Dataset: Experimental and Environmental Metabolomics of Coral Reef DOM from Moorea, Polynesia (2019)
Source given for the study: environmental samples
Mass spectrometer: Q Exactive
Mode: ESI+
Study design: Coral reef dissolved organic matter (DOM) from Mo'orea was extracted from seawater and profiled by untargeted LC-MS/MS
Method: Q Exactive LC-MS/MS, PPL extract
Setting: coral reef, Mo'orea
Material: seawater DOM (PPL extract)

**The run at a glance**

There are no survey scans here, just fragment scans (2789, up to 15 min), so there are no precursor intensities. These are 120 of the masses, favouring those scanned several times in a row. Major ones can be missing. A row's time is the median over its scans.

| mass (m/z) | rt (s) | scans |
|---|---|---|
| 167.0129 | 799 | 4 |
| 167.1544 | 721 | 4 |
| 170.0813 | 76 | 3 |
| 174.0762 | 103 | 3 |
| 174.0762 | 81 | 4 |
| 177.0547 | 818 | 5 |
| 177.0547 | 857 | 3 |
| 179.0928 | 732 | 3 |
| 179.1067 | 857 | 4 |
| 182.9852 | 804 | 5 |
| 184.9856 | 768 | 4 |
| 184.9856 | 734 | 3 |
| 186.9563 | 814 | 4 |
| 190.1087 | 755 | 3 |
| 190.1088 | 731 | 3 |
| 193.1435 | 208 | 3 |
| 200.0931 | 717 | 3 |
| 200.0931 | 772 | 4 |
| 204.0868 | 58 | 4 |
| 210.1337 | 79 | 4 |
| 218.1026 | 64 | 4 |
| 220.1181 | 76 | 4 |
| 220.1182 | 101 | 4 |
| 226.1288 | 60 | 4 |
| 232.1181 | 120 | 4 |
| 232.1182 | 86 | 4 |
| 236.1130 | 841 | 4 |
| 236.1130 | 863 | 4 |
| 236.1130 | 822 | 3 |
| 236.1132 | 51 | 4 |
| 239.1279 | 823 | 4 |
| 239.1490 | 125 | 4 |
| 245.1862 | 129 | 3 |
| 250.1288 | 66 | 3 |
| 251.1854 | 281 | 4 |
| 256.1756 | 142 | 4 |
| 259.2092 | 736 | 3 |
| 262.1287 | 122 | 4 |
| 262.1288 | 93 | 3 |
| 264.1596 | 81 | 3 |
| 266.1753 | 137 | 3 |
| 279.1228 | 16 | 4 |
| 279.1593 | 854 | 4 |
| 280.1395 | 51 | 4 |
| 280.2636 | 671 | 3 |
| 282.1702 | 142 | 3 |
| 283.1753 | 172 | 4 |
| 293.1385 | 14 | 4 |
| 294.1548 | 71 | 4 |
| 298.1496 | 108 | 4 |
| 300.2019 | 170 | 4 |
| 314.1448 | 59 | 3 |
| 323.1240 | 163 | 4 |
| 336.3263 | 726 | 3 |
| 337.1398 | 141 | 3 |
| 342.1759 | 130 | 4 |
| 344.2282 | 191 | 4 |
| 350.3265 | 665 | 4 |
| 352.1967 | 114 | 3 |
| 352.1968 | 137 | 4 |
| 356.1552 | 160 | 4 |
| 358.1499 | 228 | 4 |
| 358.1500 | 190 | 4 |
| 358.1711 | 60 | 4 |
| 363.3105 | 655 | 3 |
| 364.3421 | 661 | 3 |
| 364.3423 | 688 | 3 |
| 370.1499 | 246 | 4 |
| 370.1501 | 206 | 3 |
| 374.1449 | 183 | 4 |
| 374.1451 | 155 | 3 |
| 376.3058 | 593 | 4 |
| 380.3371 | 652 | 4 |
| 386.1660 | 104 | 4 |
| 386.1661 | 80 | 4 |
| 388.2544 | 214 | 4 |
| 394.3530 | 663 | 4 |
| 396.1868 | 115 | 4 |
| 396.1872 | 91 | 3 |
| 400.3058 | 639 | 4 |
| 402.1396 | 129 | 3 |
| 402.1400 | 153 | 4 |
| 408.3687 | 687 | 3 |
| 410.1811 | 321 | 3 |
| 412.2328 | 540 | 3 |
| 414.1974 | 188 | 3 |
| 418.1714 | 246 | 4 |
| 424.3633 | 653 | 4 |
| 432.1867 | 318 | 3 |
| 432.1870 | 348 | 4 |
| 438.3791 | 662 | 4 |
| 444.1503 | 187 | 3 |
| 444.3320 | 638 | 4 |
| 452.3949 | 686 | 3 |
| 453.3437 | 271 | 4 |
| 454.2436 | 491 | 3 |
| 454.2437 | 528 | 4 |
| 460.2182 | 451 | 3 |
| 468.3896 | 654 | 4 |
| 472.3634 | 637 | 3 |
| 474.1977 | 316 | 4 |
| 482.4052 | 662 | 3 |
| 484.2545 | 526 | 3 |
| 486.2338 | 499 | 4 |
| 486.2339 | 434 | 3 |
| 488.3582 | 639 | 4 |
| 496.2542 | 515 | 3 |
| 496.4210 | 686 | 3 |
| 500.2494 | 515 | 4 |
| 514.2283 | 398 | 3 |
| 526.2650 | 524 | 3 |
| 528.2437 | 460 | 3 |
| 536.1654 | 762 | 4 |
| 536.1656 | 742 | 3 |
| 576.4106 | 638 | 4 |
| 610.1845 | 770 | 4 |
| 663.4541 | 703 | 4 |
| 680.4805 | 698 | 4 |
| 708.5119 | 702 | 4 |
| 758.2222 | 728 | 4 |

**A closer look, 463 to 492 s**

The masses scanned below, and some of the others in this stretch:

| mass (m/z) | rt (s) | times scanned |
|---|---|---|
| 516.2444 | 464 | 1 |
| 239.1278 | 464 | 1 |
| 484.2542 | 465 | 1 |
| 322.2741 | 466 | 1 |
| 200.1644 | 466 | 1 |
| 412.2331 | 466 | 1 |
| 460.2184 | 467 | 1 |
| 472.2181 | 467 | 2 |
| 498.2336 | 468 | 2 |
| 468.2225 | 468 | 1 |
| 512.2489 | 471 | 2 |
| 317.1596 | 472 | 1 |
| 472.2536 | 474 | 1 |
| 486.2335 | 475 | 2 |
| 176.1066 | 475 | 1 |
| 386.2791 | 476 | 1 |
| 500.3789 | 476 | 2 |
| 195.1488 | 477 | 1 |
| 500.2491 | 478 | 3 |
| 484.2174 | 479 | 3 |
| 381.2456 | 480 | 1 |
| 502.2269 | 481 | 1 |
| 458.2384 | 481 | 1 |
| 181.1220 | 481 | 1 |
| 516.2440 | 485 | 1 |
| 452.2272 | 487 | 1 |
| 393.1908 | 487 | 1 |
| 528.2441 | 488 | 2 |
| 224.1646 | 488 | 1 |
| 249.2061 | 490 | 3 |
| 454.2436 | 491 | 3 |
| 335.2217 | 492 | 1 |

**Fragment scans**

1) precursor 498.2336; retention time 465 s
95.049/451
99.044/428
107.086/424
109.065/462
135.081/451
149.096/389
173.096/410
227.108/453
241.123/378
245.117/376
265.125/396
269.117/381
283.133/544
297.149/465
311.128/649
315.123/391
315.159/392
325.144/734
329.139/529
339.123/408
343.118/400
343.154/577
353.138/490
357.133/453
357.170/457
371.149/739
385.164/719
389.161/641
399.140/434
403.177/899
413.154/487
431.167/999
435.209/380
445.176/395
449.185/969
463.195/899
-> Fragments: 463.195 C24H31O9+, 385.164 C22H25O6+, 371.149 C21H23O6+. Tentative composition C24H36NO10+.

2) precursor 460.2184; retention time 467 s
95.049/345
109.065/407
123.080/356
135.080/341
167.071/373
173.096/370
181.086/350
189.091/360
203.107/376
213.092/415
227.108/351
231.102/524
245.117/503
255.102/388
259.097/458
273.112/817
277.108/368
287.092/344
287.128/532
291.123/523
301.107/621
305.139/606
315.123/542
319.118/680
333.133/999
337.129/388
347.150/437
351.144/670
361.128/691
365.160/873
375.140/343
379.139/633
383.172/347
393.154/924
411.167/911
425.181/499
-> Precursor loses H2O + NH3 to 425.181. Peaks explained: 393.154 C20H25O8+, 379.139 C19H23O8+, 365.160 C19H25O7+, 361.128 C19H21O7+, 351.144 C18H23O7+, 333.133 C18H21O6+. Ion C21H34NO10+, likely [M+NH4]+ of C21H30O10; structure open.

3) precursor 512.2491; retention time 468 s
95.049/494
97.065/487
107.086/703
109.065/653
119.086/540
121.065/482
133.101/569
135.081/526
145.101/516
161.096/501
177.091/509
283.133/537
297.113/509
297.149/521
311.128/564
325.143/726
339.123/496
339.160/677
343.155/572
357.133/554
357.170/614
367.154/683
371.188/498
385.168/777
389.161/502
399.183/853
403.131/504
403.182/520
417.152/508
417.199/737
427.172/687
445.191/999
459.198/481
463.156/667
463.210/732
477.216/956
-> Ion formula C25H38NO10+; adduct and structure open. A better scan would help confirm this.

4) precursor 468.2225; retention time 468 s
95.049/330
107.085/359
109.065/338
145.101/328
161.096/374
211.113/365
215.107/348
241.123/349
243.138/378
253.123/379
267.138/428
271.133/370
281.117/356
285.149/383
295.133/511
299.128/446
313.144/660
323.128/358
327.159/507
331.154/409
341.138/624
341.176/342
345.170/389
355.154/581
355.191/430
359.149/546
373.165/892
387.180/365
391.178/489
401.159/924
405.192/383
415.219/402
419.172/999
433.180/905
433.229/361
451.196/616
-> Precursor loses NH3 to 451.196. Ion formula C23H34NO9+; adduct and structure open.

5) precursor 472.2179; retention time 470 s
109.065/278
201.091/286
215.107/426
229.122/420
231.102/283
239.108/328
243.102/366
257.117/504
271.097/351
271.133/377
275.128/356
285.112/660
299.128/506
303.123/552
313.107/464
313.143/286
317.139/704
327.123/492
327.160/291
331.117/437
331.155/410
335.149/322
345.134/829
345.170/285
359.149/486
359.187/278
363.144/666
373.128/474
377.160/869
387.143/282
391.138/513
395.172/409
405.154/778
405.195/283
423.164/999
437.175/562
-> Ion C22H34NO10+, likely [M+NH4]+ of C22H30O10; structure open.

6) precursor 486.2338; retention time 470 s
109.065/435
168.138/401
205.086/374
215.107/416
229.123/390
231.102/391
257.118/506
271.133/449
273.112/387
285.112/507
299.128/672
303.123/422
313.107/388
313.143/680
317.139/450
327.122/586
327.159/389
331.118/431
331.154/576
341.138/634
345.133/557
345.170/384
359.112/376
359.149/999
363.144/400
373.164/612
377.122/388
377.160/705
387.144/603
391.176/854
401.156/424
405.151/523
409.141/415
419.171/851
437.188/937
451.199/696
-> Ion formula C23H36NO10+; adduct and structure open.

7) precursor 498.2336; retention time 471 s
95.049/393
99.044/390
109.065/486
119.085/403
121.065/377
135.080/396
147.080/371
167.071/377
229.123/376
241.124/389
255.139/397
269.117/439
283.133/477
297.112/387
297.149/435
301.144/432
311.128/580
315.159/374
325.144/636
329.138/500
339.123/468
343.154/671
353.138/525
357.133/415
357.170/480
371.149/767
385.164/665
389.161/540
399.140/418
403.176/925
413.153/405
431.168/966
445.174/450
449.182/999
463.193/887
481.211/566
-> Ion C24H36NO10+, likely [M+NH4]+ of C24H32O10; structure open.

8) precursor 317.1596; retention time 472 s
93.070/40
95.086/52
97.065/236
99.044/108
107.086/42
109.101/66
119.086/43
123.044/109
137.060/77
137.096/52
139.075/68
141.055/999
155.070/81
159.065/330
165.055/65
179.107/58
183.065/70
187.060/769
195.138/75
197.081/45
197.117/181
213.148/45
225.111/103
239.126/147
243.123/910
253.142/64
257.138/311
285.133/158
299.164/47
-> Precursor loses CH4O to 285.133, C2H4O2 to 257.138. Fragments: 243.123 C12H19O5+, 187.060 C8H11O5+, 141.055 C7H9O3+. Ion C15H25O7+, likely [M+H]+ of C15H24O7; structure open.

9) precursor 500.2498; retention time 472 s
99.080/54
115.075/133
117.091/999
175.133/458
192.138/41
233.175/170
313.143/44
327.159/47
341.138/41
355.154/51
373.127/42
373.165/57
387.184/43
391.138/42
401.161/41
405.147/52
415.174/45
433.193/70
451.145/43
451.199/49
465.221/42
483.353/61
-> Tentative composition C24H38NO10+. A better scan would help confirm this.

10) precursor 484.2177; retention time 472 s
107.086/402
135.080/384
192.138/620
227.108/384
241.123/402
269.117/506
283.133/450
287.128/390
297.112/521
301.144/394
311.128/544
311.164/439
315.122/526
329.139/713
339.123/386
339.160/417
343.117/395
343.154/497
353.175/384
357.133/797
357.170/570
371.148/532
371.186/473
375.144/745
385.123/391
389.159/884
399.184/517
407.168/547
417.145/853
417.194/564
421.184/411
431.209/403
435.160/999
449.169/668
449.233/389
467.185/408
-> Ion formula C23H34NO10+; adduct and structure open. A better scan would help confirm this.

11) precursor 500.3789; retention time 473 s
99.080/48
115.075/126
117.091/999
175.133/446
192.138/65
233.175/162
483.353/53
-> [M+NH4]+ of C24H50O9, probably PPG (8), CC(O)COC(C)COC(C)COC(C)COC(C)COC(C)COC(C)COC(C)CO. Class: Organooxygen compounds.
Candidates for C24H50O9 [M+NH4]+, with the chance of each: PPG (8), CC(O)COC(C)COC(C)COC(C)COC(C)COC(C)COC(C)COC(C)CO, p=74%; OCCCOCCCOCCCOCCCOCCCOCCCOCCCOCCCO, p=5%; CC(O)COC(C)COC(C)COC(C)COCC(C)OCC(C)OCC(C)OCC(C)O, p=4%; something else, p=17%

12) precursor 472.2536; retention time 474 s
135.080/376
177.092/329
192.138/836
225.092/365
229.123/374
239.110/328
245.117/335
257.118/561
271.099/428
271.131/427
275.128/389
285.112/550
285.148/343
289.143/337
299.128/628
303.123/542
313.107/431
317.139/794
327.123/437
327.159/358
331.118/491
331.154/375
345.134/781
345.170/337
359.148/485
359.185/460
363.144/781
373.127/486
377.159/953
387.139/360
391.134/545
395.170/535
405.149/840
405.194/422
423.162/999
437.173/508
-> Ion formula C23H38NO9+; adduct and structure open. Another ion of the same compound would help confirm this. Much of the strong signal is not assigned to this ion.

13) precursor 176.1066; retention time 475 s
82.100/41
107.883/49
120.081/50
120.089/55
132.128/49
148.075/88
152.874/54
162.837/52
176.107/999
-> Precursor loses C2H4 to 148.075. Tentative composition C11H14NO+. A better scan would help confirm this.

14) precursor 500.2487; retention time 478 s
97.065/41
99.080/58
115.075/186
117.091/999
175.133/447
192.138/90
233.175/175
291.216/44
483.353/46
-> Tentative composition C24H38NO10+. A better scan would help confirm this.

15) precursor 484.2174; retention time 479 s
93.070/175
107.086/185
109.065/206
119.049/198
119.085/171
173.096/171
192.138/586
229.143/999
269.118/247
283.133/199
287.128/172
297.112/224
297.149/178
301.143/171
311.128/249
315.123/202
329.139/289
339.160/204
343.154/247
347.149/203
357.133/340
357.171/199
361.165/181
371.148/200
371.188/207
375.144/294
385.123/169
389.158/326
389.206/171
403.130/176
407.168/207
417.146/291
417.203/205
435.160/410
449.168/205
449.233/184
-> Ion formula C23H34NO10+; adduct and structure open. A better scan would help confirm this.

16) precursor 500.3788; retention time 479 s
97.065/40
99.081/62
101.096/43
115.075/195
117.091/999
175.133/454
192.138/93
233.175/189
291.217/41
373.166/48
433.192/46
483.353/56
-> [M+NH4]+ of C24H50O9; probably PPG (8), CC(O)COC(C)COC(C)COC(C)COC(C)COC(C)COC(C)COC(C)CO or a near isomer. Class: Organooxygen compounds.
Candidates for C24H50O9 [M+NH4]+, with the chance of each: PPG (8), CC(O)COC(C)COC(C)COC(C)COC(C)COC(C)COC(C)COC(C)CO, p=21%; something else, p=79%

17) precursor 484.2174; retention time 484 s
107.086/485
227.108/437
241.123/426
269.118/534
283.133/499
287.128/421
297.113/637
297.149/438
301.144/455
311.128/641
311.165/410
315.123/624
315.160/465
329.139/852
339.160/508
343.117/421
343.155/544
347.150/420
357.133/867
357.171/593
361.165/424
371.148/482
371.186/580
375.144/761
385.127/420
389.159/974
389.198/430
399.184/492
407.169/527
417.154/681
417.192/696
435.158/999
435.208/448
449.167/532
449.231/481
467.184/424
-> Ion formula C23H34NO10+; adduct and structure open. A better scan would help confirm this.

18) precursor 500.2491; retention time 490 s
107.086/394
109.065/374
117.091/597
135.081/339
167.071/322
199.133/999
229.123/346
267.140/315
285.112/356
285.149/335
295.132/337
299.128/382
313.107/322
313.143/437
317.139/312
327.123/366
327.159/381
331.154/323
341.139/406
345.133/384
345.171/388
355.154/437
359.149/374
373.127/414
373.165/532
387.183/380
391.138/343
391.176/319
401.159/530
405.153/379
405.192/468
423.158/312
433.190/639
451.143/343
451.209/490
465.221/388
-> Tentative composition C24H38NO10+. A better scan would help confirm this.

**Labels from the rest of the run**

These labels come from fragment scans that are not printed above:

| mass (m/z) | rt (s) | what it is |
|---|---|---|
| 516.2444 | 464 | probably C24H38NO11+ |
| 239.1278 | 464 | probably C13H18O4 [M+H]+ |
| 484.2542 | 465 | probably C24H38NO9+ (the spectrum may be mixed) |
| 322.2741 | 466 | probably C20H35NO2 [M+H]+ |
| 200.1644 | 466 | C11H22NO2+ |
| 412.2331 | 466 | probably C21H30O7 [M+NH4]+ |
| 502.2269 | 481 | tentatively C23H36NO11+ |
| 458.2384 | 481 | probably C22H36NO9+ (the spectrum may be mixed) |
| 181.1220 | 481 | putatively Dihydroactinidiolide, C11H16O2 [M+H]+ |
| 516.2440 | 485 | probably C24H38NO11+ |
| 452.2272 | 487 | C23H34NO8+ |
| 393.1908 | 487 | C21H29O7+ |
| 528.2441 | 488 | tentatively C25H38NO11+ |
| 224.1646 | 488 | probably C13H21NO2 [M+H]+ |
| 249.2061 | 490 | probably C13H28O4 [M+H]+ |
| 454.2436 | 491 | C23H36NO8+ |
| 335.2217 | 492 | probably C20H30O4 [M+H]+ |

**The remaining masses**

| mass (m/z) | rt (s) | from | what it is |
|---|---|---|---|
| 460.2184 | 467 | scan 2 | probably C21H30O10 [M+NH4]+ |
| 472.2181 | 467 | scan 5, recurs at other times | probably C22H30O10 [M+NH4]+ (perhaps background, or a peak's tail) |
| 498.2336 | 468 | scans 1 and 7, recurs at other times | probably C24H32O10 [M+NH4]+ (perhaps background, or a peak's tail) |
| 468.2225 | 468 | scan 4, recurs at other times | C23H34NO9+ (perhaps background, or a peak's tail) |
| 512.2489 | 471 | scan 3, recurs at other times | probably C25H38NO10+ (perhaps background, or a peak's tail) |
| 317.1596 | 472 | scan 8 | probably C15H24O7 [M+H]+ |
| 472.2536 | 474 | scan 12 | probably C23H38NO9+ (the spectrum may be mixed) |
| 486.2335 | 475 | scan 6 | probably C23H36NO10+ |
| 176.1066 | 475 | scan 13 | tentatively C11H14NO+ |
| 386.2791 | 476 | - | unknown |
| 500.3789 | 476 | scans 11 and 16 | likely PPG (8), C24H50O9 [M+NH4]+, usually a lab contaminant |
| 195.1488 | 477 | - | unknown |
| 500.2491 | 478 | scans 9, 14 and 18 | tentatively C24H38NO10+ |
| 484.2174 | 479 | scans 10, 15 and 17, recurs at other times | probably C23H34NO10+ (perhaps background, or a peak's tail) |
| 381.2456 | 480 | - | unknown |